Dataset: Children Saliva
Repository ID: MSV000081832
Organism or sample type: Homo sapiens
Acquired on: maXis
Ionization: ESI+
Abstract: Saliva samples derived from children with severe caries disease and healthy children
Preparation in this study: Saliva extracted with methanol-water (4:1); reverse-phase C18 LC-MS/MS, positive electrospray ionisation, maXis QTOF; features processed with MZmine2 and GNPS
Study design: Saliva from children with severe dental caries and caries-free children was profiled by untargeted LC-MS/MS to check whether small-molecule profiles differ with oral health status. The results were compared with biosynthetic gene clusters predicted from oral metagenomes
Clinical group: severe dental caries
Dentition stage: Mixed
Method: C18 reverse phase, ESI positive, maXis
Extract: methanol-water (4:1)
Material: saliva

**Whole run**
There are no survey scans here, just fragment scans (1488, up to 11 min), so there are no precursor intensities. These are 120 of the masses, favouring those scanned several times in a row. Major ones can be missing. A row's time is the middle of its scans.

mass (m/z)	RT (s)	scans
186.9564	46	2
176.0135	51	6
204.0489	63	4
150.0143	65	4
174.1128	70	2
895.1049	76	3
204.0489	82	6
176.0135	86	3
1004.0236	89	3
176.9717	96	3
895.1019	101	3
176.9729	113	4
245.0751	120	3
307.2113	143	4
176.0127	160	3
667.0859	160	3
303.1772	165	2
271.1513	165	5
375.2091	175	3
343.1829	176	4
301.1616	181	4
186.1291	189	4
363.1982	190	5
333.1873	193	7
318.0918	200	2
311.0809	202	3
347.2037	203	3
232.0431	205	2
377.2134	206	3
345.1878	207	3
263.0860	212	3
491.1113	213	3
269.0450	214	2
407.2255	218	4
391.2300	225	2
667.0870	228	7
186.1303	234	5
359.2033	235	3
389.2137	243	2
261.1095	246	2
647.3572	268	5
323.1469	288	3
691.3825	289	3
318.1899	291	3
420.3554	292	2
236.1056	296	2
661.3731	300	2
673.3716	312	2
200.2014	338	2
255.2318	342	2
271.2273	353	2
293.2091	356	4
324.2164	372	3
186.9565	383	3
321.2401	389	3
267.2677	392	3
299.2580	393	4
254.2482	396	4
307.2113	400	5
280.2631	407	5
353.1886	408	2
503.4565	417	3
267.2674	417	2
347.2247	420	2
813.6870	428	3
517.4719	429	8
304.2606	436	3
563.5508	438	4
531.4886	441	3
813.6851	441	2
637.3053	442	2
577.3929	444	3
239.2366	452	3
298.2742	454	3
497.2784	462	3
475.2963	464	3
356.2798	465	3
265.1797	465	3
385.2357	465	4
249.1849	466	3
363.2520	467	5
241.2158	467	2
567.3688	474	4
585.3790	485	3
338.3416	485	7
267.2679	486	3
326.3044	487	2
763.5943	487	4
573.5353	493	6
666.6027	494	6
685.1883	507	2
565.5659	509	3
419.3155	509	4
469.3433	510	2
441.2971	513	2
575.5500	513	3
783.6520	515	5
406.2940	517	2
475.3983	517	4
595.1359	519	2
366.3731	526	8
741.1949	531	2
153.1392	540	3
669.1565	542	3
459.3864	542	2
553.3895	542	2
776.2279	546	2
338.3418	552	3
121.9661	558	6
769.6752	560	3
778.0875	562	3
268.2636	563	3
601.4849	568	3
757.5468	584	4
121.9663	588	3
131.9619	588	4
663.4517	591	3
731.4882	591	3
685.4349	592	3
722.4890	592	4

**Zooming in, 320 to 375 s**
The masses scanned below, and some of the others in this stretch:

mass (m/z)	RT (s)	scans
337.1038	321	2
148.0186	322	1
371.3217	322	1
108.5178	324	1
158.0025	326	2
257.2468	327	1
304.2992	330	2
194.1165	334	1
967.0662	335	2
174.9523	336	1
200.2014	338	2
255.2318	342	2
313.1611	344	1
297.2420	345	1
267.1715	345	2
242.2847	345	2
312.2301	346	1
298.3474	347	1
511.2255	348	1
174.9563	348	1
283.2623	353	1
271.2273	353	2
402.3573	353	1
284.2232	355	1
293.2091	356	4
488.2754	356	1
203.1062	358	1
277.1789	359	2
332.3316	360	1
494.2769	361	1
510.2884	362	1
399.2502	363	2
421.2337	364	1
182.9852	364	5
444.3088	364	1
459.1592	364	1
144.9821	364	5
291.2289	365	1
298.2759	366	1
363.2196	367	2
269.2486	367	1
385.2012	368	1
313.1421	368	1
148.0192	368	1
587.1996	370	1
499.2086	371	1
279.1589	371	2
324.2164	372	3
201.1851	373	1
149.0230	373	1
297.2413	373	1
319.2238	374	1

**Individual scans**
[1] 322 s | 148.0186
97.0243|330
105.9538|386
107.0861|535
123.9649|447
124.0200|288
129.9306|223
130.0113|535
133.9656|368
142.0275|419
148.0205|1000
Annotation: Reads as inorganic or metal-containing ion. This scan alone may not settle the call. Estimated probability 0.56.

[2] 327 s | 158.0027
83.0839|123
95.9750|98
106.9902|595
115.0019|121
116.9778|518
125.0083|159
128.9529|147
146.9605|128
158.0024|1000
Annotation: Reads as inorganic or metal-containing ion. This scan alone may not settle the call. Estimated probability 0.74.

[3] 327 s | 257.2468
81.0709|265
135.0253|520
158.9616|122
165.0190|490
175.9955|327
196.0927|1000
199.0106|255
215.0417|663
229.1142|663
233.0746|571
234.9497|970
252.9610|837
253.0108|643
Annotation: Best ion formula, uncertain: C16H33O2+. This scan alone may not settle the call.

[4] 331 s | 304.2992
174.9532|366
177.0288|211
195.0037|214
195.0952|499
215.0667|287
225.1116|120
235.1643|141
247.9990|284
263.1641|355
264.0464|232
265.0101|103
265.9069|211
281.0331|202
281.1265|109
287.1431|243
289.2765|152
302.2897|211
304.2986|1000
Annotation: Best ion formula, uncertain: C21H38N+. This scan alone may not settle the call. Much of the strong signal is not assigned to this ion.

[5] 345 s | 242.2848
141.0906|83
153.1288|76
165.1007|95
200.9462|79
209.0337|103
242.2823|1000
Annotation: Best ion formula, uncertain: C16H36N+.

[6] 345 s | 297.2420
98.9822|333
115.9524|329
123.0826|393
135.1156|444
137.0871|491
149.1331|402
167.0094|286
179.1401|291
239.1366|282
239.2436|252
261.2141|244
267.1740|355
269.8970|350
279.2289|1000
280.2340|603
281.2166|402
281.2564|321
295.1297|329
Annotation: Best ion formula, uncertain: C18H33O3+. Much of the strong signal is not assigned to this ion.

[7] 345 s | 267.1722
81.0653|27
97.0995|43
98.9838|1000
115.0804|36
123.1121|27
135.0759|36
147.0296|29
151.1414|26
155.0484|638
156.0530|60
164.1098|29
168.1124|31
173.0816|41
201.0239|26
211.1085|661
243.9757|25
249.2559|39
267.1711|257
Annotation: Best ion formula, uncertain: C12H28O4P+. Estimated probability 0.81. Likely class: Organic phosphoric acids and derivatives. This scan alone may not settle the call.
Possible structures for C12H27O4P [M+H]+ (probability):
Tributyl phosphate, CCCCOP(=O)(OCCCC)OCCCC, p=0.22
none of these, p=0.78
Peak assignments:
98.9838 = H4O4P+ (C12H24 lost)
211.1085 = C8H20O4P+ (C4H8 lost)
267.1711 = C12H28O4P+ (precursor)

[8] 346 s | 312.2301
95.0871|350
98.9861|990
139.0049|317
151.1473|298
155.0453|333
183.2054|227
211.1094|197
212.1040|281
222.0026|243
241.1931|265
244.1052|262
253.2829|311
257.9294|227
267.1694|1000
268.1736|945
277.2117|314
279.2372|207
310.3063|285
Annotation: Small ions: 151.1473 C11H19+.

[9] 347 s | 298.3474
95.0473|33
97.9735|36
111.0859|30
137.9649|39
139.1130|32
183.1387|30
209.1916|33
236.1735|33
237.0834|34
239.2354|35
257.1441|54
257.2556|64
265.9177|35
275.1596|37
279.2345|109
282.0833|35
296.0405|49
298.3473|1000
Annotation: Best ion formula, uncertain: C20H44N+.

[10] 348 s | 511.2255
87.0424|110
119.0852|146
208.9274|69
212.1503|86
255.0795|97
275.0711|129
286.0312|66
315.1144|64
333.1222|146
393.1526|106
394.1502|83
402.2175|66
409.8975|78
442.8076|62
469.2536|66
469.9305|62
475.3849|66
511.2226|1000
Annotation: Best ion formula, uncertain: C29H36O6P+. This scan alone may not settle the call.

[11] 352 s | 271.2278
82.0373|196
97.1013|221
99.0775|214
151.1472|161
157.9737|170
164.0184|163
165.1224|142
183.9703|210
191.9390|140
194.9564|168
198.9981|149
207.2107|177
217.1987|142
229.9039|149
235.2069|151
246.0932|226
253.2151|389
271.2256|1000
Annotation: C16H31O3+; most likely C16H30O3 as [M+H]+. No structure assigned.

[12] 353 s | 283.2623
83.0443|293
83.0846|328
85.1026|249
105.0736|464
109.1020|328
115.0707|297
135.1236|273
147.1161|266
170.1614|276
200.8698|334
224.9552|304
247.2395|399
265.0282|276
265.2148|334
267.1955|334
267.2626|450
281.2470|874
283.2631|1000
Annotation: Best ion formula, uncertain: C18H35O2+. This scan alone may not settle the call. Much of the strong signal is not assigned to this ion.

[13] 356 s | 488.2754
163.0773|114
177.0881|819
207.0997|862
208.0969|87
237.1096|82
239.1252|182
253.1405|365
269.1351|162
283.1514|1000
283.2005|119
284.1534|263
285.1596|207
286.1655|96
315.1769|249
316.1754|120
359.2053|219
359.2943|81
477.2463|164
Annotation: Ranked ion formulas (unconfirmed): C26H38N3O6+, score 0.11.

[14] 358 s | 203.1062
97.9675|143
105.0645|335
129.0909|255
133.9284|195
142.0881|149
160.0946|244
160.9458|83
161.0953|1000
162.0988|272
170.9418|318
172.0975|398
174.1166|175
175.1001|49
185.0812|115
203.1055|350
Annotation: Composition C13H15O2+; not identified further. This scan alone may not settle the call. Much of the strong signal is not assigned to this ion.

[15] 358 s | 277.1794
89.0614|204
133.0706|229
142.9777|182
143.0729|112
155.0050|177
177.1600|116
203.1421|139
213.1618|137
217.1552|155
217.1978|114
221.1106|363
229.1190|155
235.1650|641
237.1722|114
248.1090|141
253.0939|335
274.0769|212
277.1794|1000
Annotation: Best ion formula, uncertain: C15H26NaO3+. This scan alone may not settle the call.

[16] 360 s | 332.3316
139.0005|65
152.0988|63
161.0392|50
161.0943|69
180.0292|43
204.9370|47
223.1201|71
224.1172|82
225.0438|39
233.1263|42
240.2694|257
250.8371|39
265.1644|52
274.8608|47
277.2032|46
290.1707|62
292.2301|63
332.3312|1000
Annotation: Tentatively Benzyl-dimethyl-tetradecylammonium, CCCCCCCCCCCCCC[N+](C)(C)Cc1ccccc1 or a related isomer (C23H42N, [M]+).

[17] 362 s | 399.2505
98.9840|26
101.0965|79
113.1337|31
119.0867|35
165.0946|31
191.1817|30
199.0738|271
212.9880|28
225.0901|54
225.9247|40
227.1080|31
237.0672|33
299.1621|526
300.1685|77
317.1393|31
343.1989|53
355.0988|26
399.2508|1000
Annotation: Tentatively Tri(butoxyethyl)phosphate, CCCCOCCOP(=O)(OCCOCCCC)OCCOCCCC or a related isomer (C18H39O7P, [M+H]+). Estimated probability 0.65.
Possible structures for C18H39O7P [M+H]+ (probability):
Tri(butoxyethyl)phosphate, CCCCOCCOP(=O)(OCCOCCCC)OCCOCCCC, p=0.50
tris[1-(2-methylpropoxy)ethyl] phosphate, CC(C)COC(C)OP(=O)(OC(C)OCC(C)C)OC(C)OCC(C)C, p=0.11
none of these, p=0.39
Peak assignments:
98.9840 = H4O4P+
101.0965 = C6H13O+
299.1621 = C12H28O6P+ (C6H12O lost)
399.2508 = C18H40O7P+ (precursor)

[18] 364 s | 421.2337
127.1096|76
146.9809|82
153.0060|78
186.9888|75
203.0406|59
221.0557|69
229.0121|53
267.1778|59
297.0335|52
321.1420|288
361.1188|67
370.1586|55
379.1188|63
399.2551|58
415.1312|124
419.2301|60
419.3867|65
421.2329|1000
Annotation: Appears at about the same time as scan 17, and together they fit one molecule, C18H39O7P, as [M+H]+ there and [M+Na]+ here. Tentatively Tri(butoxyethyl)phosphate, CCCCOCCOP(=O)(OCCOCCCC)OCCOCCCC (C18H39O7P, [M+Na]+).

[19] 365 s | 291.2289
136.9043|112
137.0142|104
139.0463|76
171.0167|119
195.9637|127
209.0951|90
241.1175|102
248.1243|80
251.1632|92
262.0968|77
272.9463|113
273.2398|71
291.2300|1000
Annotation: Best ion formula, uncertain: C17H32NaO2+. This ion alone may not settle the call.

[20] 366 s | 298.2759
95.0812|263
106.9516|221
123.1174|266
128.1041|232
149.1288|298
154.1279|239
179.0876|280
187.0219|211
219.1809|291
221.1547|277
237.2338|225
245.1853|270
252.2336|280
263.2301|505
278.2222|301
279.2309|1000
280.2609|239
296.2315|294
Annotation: Best ion formula, uncertain: C18H36NO2+. Much of the strong signal is not assigned to this ion.

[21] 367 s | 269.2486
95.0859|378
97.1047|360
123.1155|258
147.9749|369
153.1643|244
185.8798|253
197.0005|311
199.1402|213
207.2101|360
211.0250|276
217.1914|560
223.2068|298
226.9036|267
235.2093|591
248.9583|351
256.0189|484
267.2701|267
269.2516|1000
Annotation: Precursor loses C2H6O to 223.2068. Small ions: 153.1643 C11H21+, 95.0859 C7H11+.

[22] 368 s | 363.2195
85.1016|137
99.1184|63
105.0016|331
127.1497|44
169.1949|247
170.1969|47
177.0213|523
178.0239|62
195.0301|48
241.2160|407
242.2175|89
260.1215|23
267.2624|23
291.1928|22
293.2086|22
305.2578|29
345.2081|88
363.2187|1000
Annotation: Precursor loses H2O to 345.2081. Small ions: 169.1949 C12H25+, 85.1016 C6H13+.

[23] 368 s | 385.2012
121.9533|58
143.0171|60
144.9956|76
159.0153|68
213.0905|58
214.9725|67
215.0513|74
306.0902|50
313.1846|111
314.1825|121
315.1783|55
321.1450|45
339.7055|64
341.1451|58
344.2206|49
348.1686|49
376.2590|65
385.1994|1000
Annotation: Best ion formula, uncertain: C18H34NaO5S+. This ion alone may not settle the call.

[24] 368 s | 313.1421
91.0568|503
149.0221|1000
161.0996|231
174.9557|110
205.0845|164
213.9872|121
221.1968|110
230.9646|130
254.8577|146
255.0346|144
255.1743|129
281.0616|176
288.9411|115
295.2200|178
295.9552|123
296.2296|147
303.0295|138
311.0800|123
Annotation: Tentatively Benzyl butyl phthalate, CCCCOC(=O)c1ccccc1C(=O)OCc1ccccc1 or a related isomer (C19H20O4, [M+H]+). Much of the strong signal is not assigned to this ion.

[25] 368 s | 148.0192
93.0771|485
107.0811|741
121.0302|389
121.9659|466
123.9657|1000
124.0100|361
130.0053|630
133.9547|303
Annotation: Reads as inorganic or metal-containing ion. This scan alone may not settle the call. Estimated probability 0.72.

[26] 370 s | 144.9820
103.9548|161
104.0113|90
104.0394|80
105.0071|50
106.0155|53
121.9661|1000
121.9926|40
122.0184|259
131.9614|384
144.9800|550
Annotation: Reads as inorganic or metal-containing ion. Estimated probability 0.80.

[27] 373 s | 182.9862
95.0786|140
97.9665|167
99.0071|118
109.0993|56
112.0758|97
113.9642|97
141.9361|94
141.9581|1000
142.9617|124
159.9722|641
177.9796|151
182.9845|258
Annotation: Reads as inorganic or metal-containing ion. Estimated probability 0.80.

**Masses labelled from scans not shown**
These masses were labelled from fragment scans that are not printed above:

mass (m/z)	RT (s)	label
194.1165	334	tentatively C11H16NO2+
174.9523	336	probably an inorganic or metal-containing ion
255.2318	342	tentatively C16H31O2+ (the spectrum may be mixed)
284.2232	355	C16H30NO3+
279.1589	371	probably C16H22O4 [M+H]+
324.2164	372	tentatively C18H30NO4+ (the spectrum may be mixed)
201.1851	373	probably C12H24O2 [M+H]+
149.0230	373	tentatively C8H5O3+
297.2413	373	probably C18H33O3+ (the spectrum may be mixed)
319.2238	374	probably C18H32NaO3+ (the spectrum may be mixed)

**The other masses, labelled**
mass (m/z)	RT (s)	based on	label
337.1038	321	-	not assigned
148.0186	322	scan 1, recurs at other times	probably an inorganic or metal-containing ion (perhaps background, or a peak's tail)
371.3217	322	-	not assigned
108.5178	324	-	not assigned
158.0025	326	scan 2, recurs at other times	probably an inorganic or metal-containing ion (perhaps background, or a peak's tail)
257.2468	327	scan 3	tentatively C16H33O2+
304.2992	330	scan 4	tentatively C21H38N+ (the spectrum may be mixed)
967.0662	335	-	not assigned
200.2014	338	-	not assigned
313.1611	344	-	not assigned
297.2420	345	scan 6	tentatively C18H33O3+ (the spectrum may be mixed)
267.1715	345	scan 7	tentatively C12H28O4P+
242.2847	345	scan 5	tentatively C16H36N+
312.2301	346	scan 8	not assigned
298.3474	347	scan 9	tentatively C20H44N+
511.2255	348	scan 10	tentatively C29H36O6P+
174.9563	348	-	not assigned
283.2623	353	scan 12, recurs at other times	tentatively C18H35O2+ (the spectrum may be mixed) (perhaps background, or a peak's tail)
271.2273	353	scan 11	probably C16H30O3 [M+H]+
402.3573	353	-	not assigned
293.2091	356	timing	probably [M+Na]+ of the molecule that gives 271.2273 (C16H30O3)
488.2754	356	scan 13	not assigned
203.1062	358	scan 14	probably C13H15O2+ (the spectrum may be mixed)
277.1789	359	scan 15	tentatively C15H26NaO3+
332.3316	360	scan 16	tentatively Benzyl-dimethyl-tetradecylammonium or an isomer, C23H42N [M]+, usually a lab contaminant
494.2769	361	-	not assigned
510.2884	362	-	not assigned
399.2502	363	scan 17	tentatively Tri(butoxyethyl)phosphate or an isomer, C18H39O7P [M+H]+, usually a lab contaminant
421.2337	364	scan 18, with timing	probably [M+Na]+ of the molecule that gives 399.2502 (tentatively Tri(butoxyethyl)phosphate or an isomer), usually a lab contaminant
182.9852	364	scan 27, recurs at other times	probably an inorganic or metal-containing ion (perhaps background, or a peak's tail)
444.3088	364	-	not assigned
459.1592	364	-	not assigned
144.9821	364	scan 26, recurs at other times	probably an inorganic or metal-containing ion (perhaps background, or a peak's tail)
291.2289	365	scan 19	tentatively C17H32NaO2+
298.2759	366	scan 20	tentatively C18H36NO2+ (the spectrum may be mixed)
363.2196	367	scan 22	not assigned
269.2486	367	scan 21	not assigned
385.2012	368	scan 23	tentatively C18H34NaO5S+
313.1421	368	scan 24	tentatively Benzyl butyl phthalate or an isomer, C19H20O4 [M+H]+ (the spectrum may be mixed), usually a lab contaminant
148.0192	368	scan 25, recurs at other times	probably an inorganic or metal-containing ion (perhaps background, or a peak's tail)
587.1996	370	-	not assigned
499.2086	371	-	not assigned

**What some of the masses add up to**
- At 353 s, 2 masses probably come from one molecule, C16H30O3: 271.2273 [M+H]+ and 293.2091 [M+Na]+.
- At 363 s, 2 masses probably come from one molecule, tentatively Tri(butoxyethyl)phosphate or an isomer (C18H39O7P), usually a lab contaminant: 399.2502 [M+H]+ and 421.2337 [M+Na]+.